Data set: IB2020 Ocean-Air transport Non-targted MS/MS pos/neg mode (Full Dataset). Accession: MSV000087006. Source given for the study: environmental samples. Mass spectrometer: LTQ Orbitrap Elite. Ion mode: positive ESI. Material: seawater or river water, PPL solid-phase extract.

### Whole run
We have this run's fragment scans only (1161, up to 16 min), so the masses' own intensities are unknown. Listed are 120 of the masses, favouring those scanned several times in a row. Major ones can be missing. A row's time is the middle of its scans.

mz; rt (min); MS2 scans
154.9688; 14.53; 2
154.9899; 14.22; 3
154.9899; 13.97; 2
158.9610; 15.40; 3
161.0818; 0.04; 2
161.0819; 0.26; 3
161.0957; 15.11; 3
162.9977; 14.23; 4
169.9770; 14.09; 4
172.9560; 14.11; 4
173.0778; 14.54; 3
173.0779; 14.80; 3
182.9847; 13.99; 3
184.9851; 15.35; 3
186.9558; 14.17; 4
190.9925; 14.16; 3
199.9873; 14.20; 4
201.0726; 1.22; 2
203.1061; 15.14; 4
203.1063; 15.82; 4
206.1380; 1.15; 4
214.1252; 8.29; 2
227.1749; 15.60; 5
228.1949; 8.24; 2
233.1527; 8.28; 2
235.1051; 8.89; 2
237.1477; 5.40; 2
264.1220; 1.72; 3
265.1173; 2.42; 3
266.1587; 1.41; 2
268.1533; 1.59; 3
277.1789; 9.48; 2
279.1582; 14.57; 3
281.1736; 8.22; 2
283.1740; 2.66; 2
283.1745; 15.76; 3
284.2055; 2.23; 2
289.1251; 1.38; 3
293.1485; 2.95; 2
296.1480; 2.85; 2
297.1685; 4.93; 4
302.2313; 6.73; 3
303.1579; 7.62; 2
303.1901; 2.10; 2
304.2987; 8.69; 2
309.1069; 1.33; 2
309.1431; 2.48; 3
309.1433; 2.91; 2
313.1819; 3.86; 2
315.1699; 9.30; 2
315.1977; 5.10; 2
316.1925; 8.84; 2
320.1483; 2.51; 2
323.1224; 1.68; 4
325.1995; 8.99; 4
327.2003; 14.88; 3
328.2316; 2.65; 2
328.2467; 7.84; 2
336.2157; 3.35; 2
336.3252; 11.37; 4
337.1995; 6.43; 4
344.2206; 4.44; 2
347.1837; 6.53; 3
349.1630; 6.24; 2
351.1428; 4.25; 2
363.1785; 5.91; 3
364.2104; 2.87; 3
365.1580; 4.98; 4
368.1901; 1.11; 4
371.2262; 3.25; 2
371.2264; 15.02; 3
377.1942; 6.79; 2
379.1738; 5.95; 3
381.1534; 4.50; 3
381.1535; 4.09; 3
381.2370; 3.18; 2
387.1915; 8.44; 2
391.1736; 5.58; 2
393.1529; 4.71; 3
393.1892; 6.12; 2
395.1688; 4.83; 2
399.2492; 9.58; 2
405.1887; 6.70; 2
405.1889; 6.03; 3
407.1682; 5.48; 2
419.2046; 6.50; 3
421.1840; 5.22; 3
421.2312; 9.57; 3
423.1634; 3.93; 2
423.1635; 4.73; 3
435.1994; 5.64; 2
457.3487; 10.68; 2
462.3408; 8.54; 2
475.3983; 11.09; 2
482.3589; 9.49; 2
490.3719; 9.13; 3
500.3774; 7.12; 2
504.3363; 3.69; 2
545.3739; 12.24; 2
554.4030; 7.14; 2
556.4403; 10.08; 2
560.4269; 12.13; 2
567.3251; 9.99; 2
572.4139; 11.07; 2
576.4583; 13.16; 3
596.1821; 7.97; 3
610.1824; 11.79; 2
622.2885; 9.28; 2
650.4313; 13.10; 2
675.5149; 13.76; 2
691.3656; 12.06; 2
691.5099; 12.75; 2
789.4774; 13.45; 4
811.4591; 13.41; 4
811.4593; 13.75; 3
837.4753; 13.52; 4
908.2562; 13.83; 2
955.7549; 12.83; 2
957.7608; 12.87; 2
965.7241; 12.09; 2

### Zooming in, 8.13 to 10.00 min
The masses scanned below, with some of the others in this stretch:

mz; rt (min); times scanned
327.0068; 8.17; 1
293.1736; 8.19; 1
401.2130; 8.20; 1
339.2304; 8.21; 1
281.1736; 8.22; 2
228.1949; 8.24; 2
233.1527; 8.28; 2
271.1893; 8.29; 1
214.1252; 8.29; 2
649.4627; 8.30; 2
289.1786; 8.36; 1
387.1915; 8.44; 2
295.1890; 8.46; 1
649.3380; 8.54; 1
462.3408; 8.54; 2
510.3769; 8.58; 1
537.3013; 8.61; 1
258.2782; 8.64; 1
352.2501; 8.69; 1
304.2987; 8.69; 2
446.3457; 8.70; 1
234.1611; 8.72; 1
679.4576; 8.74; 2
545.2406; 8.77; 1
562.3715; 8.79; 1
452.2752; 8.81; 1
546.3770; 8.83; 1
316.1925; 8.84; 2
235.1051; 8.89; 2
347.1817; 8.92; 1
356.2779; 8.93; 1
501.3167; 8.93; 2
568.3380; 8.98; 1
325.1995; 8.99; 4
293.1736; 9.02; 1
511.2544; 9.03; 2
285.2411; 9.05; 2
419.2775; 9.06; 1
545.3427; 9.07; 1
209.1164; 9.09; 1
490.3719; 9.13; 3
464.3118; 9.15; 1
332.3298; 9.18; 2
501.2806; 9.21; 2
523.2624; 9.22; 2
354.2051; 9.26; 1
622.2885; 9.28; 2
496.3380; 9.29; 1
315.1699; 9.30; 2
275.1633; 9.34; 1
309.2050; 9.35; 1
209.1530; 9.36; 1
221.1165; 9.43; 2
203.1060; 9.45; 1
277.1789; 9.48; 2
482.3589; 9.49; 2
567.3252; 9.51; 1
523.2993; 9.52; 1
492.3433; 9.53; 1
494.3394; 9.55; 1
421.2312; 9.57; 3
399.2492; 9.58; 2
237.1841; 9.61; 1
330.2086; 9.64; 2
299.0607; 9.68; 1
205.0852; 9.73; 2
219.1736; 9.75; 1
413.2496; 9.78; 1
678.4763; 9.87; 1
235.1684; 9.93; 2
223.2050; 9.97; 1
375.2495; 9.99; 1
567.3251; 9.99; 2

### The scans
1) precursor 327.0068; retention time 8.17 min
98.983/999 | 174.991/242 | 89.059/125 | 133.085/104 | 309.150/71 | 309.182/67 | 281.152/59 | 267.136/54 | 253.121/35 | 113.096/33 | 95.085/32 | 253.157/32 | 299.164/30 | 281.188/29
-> The ion is C9H19Cl3O4P+. (p = 0.98). Likely class: Organic phosphoric acids and derivatives.
Ranked candidates for C9H18Cl3O4P [M+H]+:
Tris(1-chloro-2-propyl)phosphate, CC(CCl)OP(=O)(OC(C)CCl)OC(C)CCl: 28%
bis(1-chloropropan-2-yl) 2-chloropropyl phosphate, CC(Cl)COP(=O)(OC(C)CCl)OC(C)CCl: 5%
Tris(2-chloropropyl) phosphate, CC(Cl)COP(=O)(OCC(C)Cl)OCC(C)Cl: 4%
none of these: 63%

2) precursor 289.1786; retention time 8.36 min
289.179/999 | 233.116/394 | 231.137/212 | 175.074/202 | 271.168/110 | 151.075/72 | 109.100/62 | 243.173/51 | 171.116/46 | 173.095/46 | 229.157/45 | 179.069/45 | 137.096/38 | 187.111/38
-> The ion is C18H25O3+. (p = 1.00).
Annotated peaks:
109.100: C8H13+
137.096: C9H13O+
151.075: C9H11O2+
171.116: C13H15+
173.095: C12H13O+
175.074: C11H11O2+
179.069: C10H11O3+
187.111: C13H15O+
229.157: C16H21O+ (loss of C2H4O2)
231.137: C15H19O2+ (loss of C3H6O)
233.116: C14H17O3+ (loss of C4H8)
243.173: C17H23O+ (loss of CH2O2)
271.168: C18H23O2+ (loss of H2O)
289.179: C18H25O3+ precursor

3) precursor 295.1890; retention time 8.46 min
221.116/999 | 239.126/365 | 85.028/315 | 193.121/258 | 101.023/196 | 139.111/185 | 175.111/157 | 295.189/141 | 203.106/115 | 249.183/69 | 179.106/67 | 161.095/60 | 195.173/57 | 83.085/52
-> Ion C17H27O4+, likely [M+H]+ of C17H26O4; structure open. (p = 0.87).
Annotated peaks:
83.085: C6H11+
85.028: C4H5O2+
101.023: C4H5O3+
139.111: C9H15O+
161.095: C11H13O+
175.111: C12H15O+
179.106: C11H15O2+
193.121: C12H17O2+
195.173: C13H23O+
221.116: C13H17O3+ (loss of C4H10O)
239.126: C13H19O4+ (loss of C4H8)
249.183: C16H25O2+ (loss of CH2O2)
295.189: C17H27O4+ precursor

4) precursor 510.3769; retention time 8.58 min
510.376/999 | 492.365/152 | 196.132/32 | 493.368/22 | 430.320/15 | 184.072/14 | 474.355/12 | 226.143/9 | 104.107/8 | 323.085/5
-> The ion is C29H52NO6+. (p = 0.99).
Annotated peaks:
104.107: C5H14NO+
196.132: C11H18NO2+
226.143: C12H20NO3+
474.355: C29H48NO4+ (loss of 2 H2O)
492.365: C29H50NO5+ (loss of H2O)
510.376: C29H52NO6+ precursor
Ranked candidates for C29H51NO6 [M+H]+:
CCCCCCCCCCCCCCCCCC1(C)OC(=O)C(CN2C(=O)CCC2C(=O)OC)C1O: 11%
CCCCCCCC(O)CCCCCCC(C(=O)O)C(O)CCC1(O)CC(CC2=CCN=C2)CC1O: 7%
none of these: 82%

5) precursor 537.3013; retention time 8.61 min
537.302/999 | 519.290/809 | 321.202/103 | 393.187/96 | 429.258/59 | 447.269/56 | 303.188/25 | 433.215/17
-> Ion C27H46NaO9+, likely [M+Na]+ of C27H46O9; structure open. (p = 0.97).
Annotated peaks:
321.202: C17H30NaO4+
393.187: C19H30NaO7+
429.258: C24H38NaO5+
447.269: C24H40NaO6+ (loss of C3H6O3)
519.290: C27H44NaO8+ (loss of H2O)
537.302: C27H46NaO9+ precursor

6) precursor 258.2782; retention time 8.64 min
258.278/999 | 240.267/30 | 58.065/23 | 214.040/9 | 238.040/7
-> Ion C16H36NO+, likely [M+H]+ of C16H35NO; structure open. (p = 0.90).
Annotated peaks:
58.065: C3H8N+
240.267: C16H34N+ (loss of H2O)
258.278: C16H36NO+ precursor
Ranked candidates for C16H35NO [M+H]+:
1-(tridecylamino)propan-2-ol, CCCCCCCCCCCCCNCC(C)O: 15%
1-(dimethylamino)tetradecan-3-ol, CCCCCCCCCCCC(O)CCN(C)C: 3%
none of these: 82%

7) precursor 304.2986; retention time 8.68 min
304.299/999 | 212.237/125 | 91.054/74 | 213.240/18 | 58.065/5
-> Benzododecinium, CCCCCCCCCCCC[N+](C)(C)Cc1ccccc1 or a close isomer (C21H38N, [M]+). (p = 0.97).
Annotated peaks:
58.065: C3H8N+
91.054: C7H7+
212.237: C14H30N+ (loss of C7H8)
304.299: C21H38N+ precursor

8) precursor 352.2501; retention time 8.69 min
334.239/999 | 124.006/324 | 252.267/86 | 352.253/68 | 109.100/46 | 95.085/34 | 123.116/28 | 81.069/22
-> Ion C17H38NO4S+, likely [M+H]+ of C17H37NO4S; structure open. (p = 0.99).
Annotated peaks:
109.100: C8H13+
124.006: C2H6NO3S+
252.267: C17H34N+
334.239: C17H36NO3S+ (loss of H2O)
352.253: C17H38NO4S+ precursor

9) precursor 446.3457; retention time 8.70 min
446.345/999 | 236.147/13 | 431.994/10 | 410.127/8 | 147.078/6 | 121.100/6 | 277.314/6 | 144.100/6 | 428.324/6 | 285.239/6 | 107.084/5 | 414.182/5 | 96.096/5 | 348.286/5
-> Fragments are those of a lyso-DGTS or lyso-DGTA betaine lipid. Mass fits LDGTS 14:0, C24H47NO6, as [M+H]+. Branching and the place of the chain on the backbone are not determined.
Annotated peaks:
107.084: C8H11+
121.100: C9H13+
144.100: C7H14NO2+
236.147: C10H22NO5+
446.345: C24H48NO6+ precursor

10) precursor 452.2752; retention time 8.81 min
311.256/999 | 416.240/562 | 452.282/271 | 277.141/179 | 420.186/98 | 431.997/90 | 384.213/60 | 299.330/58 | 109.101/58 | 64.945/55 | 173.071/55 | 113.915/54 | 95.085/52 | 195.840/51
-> Fragments are those of a lysophosphatidylethanolamine. Mass fits LPE 16:1, C21H42NO7P, as [M+H]+.
Annotated peaks:
95.085: C7H11+
109.101: C8H13+
311.256: C19H35O3+
384.213: C16H35NO7P+ (loss of C5H8)

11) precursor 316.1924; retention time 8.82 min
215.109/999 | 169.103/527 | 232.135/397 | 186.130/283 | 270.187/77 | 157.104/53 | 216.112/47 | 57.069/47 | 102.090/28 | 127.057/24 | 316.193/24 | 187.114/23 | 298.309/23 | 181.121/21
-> Ion C16H30NO3S+, likely [M+H]+ of C16H29NO3S; structure open. (p = 0.93).
Annotated peaks:
57.069: C4H9+
157.104: C9H17S+
169.103: C10H17S+
186.130: C10H20NS+
215.109: C11H19O2S+
232.135: C11H22NO2S+ (loss of C5H8O)
270.187: C15H28NOS+ (loss of CH2O2)
316.193: C16H30NO3S+ precursor

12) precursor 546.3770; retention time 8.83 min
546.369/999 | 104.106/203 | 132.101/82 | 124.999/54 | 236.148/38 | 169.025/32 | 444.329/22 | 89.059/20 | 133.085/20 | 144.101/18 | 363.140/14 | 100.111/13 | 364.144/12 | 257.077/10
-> [M+H]+ of LDGTS 22:6, C32H51NO6 (rule-based lipid annotation). The chain is known only by its carbons and double bonds.
Annotated peaks:
100.111: C6H14N+
132.101: C6H14NO2+
144.101: C7H14NO2+
236.148: C10H22NO5+
444.329: C24H46NO6+

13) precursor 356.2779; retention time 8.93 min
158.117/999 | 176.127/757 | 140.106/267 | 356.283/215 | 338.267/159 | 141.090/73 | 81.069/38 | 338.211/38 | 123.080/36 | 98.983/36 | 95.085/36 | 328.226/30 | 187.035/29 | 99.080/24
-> The ion is C20H38NO4+. (p = 1.00).
Annotated peaks:
140.106: C8H14NO+
141.090: C8H13O2+
158.117: C8H16NO2+
176.127: C8H18NO3+
338.267: C20H36NO3+ (loss of H2O)

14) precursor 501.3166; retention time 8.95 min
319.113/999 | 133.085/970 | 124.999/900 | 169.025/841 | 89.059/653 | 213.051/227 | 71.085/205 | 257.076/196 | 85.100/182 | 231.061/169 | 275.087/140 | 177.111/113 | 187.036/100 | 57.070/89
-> [M+H]+ of C23H49O9P; a weak lead is CCCCCCCCCCCCCOCCOCCOCCOCCOCCOP(=O)(O)O or something close to it. (p = 0.50). Likely class: Organic phosphoric acids and derivatives.
Annotated peaks:
57.070: C4H9+
71.085: C5H11+
85.100: C6H13+
89.059: C4H9O2+
124.999: C2H6O4P+
133.085: C6H13O3+
169.025: C4H10O5P+
177.111: C8H17O4+
187.036: C4H12O6P+
213.051: C6H14O6P+
231.061: C6H16O7P+
257.076: C8H18O7P+
275.087: C8H20O8P+
319.113: C10H24O9P+
Ranked candidates for C23H49O9P [M+H]+:
CCCCCCCCCCCCCOCCOCCOCCOCCOCCOP(=O)(O)O: 21%
none of these: 79%

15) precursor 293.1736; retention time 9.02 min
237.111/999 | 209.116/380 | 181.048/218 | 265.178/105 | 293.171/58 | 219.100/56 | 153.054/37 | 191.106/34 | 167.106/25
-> Ion C17H25O4+, likely [M+H]+ of C17H24O4; structure open. (p = 0.82).
Annotated peaks:
181.048: C9H9O4+
209.116: C12H17O3+ (loss of C5H8O)
219.100: C13H15O3+ (loss of C4H10O)
237.111: C13H17O4+ (loss of C4H8)
265.178: C16H25O3+ (loss of CO)
293.171: C17H25O4+ precursor

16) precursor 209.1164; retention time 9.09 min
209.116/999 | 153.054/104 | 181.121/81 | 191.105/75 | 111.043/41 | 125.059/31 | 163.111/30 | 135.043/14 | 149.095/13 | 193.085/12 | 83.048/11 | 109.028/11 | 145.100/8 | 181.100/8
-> The ion is C12H17O3+. (p = 0.99).
Annotated peaks:
83.048: C5H7O+
109.028: C6H5O2+
111.043: C6H7O2+ (loss of C6H10O)
125.059: C7H9O2+ (loss of C5H8O)
135.043: C8H7O2+ (loss of C4H10O)
145.100: C11H13+ (loss of CH2O2 + H2O)
149.095: C10H13O+ (loss of C2H4O2)
153.054: C8H9O3+ (loss of C4H8)
163.111: C11H15O+ (loss of CH2O2)
181.121: C11H17O2+ (loss of CO)
191.105: C12H15O2+ (loss of H2O)
193.085: C11H13O3+ (loss of CH4)
209.116: C12H17O3+ precursor

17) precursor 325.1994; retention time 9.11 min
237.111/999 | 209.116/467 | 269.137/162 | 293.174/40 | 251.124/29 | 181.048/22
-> Ion formula probably C18H29O5+. (p = 0.84).
Annotated peaks:
209.116: C12H17O3+
237.111: C13H17O4+ (loss of C5H12O)
269.137: C14H21O5+ (loss of C4H8)

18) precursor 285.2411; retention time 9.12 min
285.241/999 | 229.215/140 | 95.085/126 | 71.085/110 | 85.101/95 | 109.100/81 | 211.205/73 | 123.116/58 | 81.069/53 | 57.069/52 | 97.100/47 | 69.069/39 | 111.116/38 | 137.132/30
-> The ion is C17H33O3+. (p = 1.00).
Annotated peaks:
57.069: C4H9+
69.069: C5H9+
71.085: C5H11+
81.069: C6H9+
85.101: C6H13+
95.085: C7H11+
97.100: C7H13+
109.100: C8H13+
111.116: C8H15+
123.116: C9H15+
137.132: C10H17+
211.205: C14H27O+ (loss of C3H6O2)
229.215: C14H29O2+ (loss of C3H4O)
285.241: C17H33O3+ precursor

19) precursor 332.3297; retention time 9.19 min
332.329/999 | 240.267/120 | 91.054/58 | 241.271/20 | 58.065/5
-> Benzyl-dimethyl-tetradecylammonium, CCCCCCCCCCCCCC[N+](C)(C)Cc1ccccc1 or a close isomer (C23H42N, [M]+). (p = 0.97). Likely class: Benzene and substituted derivatives.
Annotated peaks:
58.065: C3H8N+
91.054: C7H7+
240.267: C16H34N+ (loss of C7H8)
332.329: C23H42N+ precursor

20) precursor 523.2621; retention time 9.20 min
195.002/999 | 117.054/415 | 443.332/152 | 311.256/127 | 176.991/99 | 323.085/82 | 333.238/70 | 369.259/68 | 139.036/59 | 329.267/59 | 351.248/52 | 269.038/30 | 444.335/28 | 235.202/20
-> Ion C22H45NaO10P+, likely [M+Na]+ of C22H45O10P; structure open. (p = 0.97). Likely class: Glycerophospholipids.
Annotated peaks:
117.054: C5H9O3+
139.036: C5H8NaO3+
176.991: C3H7NaO5P+
195.002: C3H9NaO6P+
311.256: C19H35O3+
323.085: C10H21NaO8P+
329.267: C19H37O4+
351.248: C19H36NaO4+
369.259: C19H38NaO5+

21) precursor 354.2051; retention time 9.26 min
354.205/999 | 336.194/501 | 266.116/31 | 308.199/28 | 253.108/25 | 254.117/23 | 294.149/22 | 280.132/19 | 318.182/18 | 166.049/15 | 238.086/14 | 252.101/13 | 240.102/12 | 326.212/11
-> The ion is C22H28NO3+. (p = 1.00).
Annotated peaks:
254.117: C16H16NO2+
266.116: C17H16NO2+ (loss of C5H12O)
308.199: C21H26NO+ (loss of CH2O2)
336.194: C22H26NO2+ (loss of H2O)
354.205: C22H28NO3+ precursor

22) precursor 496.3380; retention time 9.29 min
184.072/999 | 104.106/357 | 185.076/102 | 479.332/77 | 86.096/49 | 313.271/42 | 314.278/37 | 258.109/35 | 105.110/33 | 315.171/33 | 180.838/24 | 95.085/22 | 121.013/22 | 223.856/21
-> LPC 16:0, C24H50NO7P, [M+H]+; lysophosphatidylcholine by its class-specific fragments. The spectrum gives chain length, not branching or attachment site.
Annotated peaks:
86.096: C5H12N+
104.106: C5H14NO+
184.072: C5H15NO4P+
313.271: C19H37O3+

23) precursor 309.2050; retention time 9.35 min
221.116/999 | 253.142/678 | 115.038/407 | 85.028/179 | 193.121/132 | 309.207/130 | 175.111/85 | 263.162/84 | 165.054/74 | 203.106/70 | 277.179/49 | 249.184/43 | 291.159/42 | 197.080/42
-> The ion is C18H29O4+. (p = 0.99).
Annotated peaks:
85.028: C4H5O2+
115.038: C5H7O3+
165.054: C9H9O3+
175.111: C12H15O+
193.121: C12H17O2+
197.080: C10H13O4+
221.116: C13H17O3+ (loss of C5H12O)
249.184: C16H25O2+ (loss of C2H4O2)
253.142: C14H21O4+ (loss of C4H8)
263.162: C16H23O3+ (loss of C2H6O)
277.179: C17H25O3+ (loss of CH4O)
309.207: C18H29O4+ precursor

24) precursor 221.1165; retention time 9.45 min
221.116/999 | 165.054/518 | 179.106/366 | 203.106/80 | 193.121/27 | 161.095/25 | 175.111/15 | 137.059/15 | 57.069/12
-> The ion is C13H17O3+. (p = 1.00).
Annotated peaks:
161.095: C11H13O+ (loss of C2H4O2)
165.054: C9H9O3+ (loss of C4H8)
179.106: C11H15O2+ (loss of C2H2O)
193.121: C12H17O2+ (loss of CO)
203.106: C13H15O2+ (loss of H2O)
221.116: C13H17O3+ precursor

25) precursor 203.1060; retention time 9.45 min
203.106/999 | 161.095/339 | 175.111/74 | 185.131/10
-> The ion is C13H15O2+. (p = 1.00).
Annotated peaks:
161.095: C11H13O+ (loss of C2H2O)
175.111: C12H15O+ (loss of CO)
203.106: C13H15O2+ precursor

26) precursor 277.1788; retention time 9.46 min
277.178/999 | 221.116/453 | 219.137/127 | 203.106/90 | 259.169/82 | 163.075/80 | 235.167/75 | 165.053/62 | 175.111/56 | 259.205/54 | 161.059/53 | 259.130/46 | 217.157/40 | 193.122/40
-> The ion is C17H25O3+. (p = 0.99).
Annotated peaks:
161.059: C10H9O2+
163.075: C10H11O2+
165.053: C9H9O3+
175.111: C12H15O+
193.122: C12H17O2+ (loss of C5H8O)
203.106: C13H15O2+ (loss of C4H10O)
217.157: C15H21O+ (loss of C2H4O2)
219.137: C14H19O2+ (loss of C3H6O)
221.116: C13H17O3+ (loss of C4H8)
235.167: C15H23O2+ (loss of C2H2O)
277.178: C17H25O3+ precursor

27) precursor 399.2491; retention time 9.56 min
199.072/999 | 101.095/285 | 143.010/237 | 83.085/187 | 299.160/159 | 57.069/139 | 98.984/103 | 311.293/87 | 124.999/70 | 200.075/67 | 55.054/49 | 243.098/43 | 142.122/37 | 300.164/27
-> Level 2: Tri(butoxyethyl)phosphate | C18H39O7P | [M+H]+ | O(CCCC)CCOP(=O)(OCCOCCCC)OCCOCCCC.
Annotated peaks:
57.069: C4H9+
83.085: C6H11+
98.984: H4O4P+
101.095: C6H13O+
124.999: C2H6O4P+
143.010: C2H8O5P+
199.072: C6H16O5P+
243.098: C8H20O6P+
299.160: C12H28O6P+

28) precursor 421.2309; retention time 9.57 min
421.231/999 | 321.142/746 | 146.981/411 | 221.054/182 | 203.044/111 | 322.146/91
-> Appears at about the same time as scan 27, and the two masses fit one molecule, C18H39O7P, as [M+H]+ there and [M+Na]+ here. That would make the ion C18H39NaO7P+.
Annotated peaks:
146.981: C2H5NaO4P+
203.044: C6H13NaO4P+
221.054: C6H15NaO5P+
321.142: C12H27NaO6P+
421.231: C18H39NaO7P+ precursor
Ranked candidates for C18H39O7P [M+Na]+:
Tri(butoxyethyl)phosphate, CCCCOCCOP(=O)(OCCOCCCC)OCCOCCCC: 17%
none of these: 83%

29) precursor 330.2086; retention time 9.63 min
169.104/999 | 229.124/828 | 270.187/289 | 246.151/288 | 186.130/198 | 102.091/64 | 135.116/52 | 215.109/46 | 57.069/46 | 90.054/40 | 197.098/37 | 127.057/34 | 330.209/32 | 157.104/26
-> Ion C17H32NO3S+, likely [M+H]+ of C17H31NO3S; structure open. (p = 0.92).
Annotated peaks:
57.069: C4H9+
90.054: C3H8NO2+
102.091: C5H12NO+
135.116: C10H15+
169.104: C10H17S+
186.130: C10H20NS+
215.109: C11H19O2S+
229.124: C12H21O2S+
246.151: C12H24NO2S+ (loss of C5H8O)
270.187: C15H28NOS+ (loss of C2H4O2)
330.209: C17H32NO3S+ precursor

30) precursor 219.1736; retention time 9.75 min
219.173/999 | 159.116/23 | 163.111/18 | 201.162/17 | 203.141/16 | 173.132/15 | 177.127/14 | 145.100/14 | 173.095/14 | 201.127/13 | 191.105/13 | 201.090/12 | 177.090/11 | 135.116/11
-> The ion is C15H23O+. (p = 1.00).
Annotated peaks:
135.116: C10H15+ (loss of C5H8O)
145.100: C11H13+ (loss of C4H10O)
159.116: C12H15+ (loss of C3H8O)
163.111: C11H15O+ (loss of C4H8)
173.132: C13H17+ (loss of C2H6O)
177.127: C12H17O+ (loss of C3H6)
201.162: C15H21+ (loss of H2O)
203.141: C14H19O+ (loss of CH4)
219.173: C15H23O+ precursor
Ranked candidates for C15H22O [M+H]+:
Solavetivone, C=C(C)C1CCC2(C1)C(C)=CC(=O)CC2C: 7%
Nootkatone, C=C(C)C1CCC2=CC(=O)CC(C)C2(C)C1: 4%
C=C(C)C1CC2(C)C(=O)C3(C)CCC2C1C3: 4%
none of these: 85%

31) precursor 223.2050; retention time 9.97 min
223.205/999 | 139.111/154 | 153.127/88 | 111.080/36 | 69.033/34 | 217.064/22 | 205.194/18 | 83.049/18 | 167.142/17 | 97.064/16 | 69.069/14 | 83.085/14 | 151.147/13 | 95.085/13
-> Ion C15H27O+, likely [M+H]+ of C15H26O; structure open. (p = 0.99).
Annotated peaks:
69.033: C4H5O+
69.069: C5H9+
83.049: C5H7O+
83.085: C6H11+
95.085: C7H11+
97.064: C6H9O+
111.080: C7H11O+
139.111: C9H15O+ (loss of C6H12)
151.147: C11H19+ (loss of C4H8O)
153.127: C10H17O+ (loss of C5H10)
167.142: C11H19O+ (loss of C4H8)
205.194: C15H25+ (loss of H2O)
223.205: C15H27O+ precursor

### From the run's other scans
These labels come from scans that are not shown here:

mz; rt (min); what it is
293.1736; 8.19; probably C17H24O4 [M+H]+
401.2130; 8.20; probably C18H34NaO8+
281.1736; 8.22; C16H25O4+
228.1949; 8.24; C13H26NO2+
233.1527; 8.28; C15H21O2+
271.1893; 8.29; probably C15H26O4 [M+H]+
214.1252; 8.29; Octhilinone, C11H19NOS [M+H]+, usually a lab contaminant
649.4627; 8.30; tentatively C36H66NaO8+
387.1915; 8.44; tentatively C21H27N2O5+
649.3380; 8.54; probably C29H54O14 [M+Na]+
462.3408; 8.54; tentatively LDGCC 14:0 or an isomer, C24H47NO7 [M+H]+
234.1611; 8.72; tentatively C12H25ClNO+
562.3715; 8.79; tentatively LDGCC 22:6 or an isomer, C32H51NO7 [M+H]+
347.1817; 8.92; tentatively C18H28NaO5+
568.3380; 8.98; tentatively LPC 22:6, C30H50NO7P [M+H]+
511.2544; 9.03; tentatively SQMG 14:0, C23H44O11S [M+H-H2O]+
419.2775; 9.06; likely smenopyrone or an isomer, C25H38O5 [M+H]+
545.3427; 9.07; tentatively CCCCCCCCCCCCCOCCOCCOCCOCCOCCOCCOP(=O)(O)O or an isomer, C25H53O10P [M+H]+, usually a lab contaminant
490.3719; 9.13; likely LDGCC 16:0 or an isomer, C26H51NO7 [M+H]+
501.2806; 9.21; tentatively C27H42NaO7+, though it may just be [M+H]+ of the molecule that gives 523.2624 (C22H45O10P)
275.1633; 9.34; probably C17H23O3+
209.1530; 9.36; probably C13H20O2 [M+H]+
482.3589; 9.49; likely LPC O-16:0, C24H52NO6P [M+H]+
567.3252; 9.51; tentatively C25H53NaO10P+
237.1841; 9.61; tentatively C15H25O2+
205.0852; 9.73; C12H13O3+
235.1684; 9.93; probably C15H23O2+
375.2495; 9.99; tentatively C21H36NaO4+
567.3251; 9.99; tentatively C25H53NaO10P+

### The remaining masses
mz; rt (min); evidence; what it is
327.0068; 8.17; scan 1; C9H19Cl3O4P+
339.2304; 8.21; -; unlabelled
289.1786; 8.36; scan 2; C18H25O3+
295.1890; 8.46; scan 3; probably C17H26O4 [M+H]+
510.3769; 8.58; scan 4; C29H52NO6+
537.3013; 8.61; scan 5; probably C27H46O9 [M+Na]+
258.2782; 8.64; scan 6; probably C16H35NO [M+H]+
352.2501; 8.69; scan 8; probably C17H37NO4S [M+H]+
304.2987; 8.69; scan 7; Benzododecinium or an isomer, C21H38N [M]+, usually a lab contaminant
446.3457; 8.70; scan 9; LDGTS 14:0, C24H47NO6 [M+H]+
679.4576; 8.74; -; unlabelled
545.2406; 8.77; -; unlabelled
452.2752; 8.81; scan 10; LPE 16:1, C21H42NO7P [M+H]+
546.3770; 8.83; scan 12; LDGTS 22:6, C32H51NO6 [M+H]+
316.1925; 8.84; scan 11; probably C16H29NO3S [M+H]+
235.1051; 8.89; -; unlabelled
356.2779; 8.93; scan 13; C20H38NO4+
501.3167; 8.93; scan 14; tentatively CCCCCCCCCCCCCOCCOCCOCCOCCOCCOP(=O)(O)O or an isomer, C23H49O9P [M+H]+, usually a lab contaminant
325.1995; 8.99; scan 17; tentatively C18H29O5+
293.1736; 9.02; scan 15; probably C17H24O4 [M+H]+
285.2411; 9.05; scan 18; C17H33O3+
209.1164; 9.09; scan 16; C12H17O3+
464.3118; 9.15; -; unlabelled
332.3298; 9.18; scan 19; Benzyl-dimethyl-tetradecylammonium or an isomer, C23H42N [M]+, usually a lab contaminant
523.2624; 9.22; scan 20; probably C22H45O10P [M+Na]+
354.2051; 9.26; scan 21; C22H28NO3+
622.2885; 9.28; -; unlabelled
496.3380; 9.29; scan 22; LPC 16:0, C24H50NO7P [M+H]+
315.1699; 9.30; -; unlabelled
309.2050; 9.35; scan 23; C18H29O4+
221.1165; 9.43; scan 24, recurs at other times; C13H17O3+ (perhaps background, or a peak's tail)
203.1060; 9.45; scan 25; C13H15O2+
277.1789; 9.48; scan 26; C17H25O3+
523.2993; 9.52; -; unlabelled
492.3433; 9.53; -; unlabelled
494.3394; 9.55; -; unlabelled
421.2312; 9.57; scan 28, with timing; probably [M+Na]+ of the molecule that gives 399.2492 (putatively Tri(butoxyethyl)phosphate), usually a lab contaminant
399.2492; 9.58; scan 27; putatively Tri(butoxyethyl)phosphate, C18H39O7P [M+H]+, usually a lab contaminant
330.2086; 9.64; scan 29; probably C17H31NO3S [M+H]+
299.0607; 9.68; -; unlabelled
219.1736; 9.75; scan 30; C15H23O+
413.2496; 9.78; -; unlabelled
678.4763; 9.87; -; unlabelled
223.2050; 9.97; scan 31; probably C15H26O [M+H]+

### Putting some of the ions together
- At 9.58 min, 2 masses probably come from one molecule, putatively Tri(butoxyethyl)phosphate (C18H39O7P), usually a lab contaminant: 399.2492 [M+H]+ and 421.2312 [M+Na]+.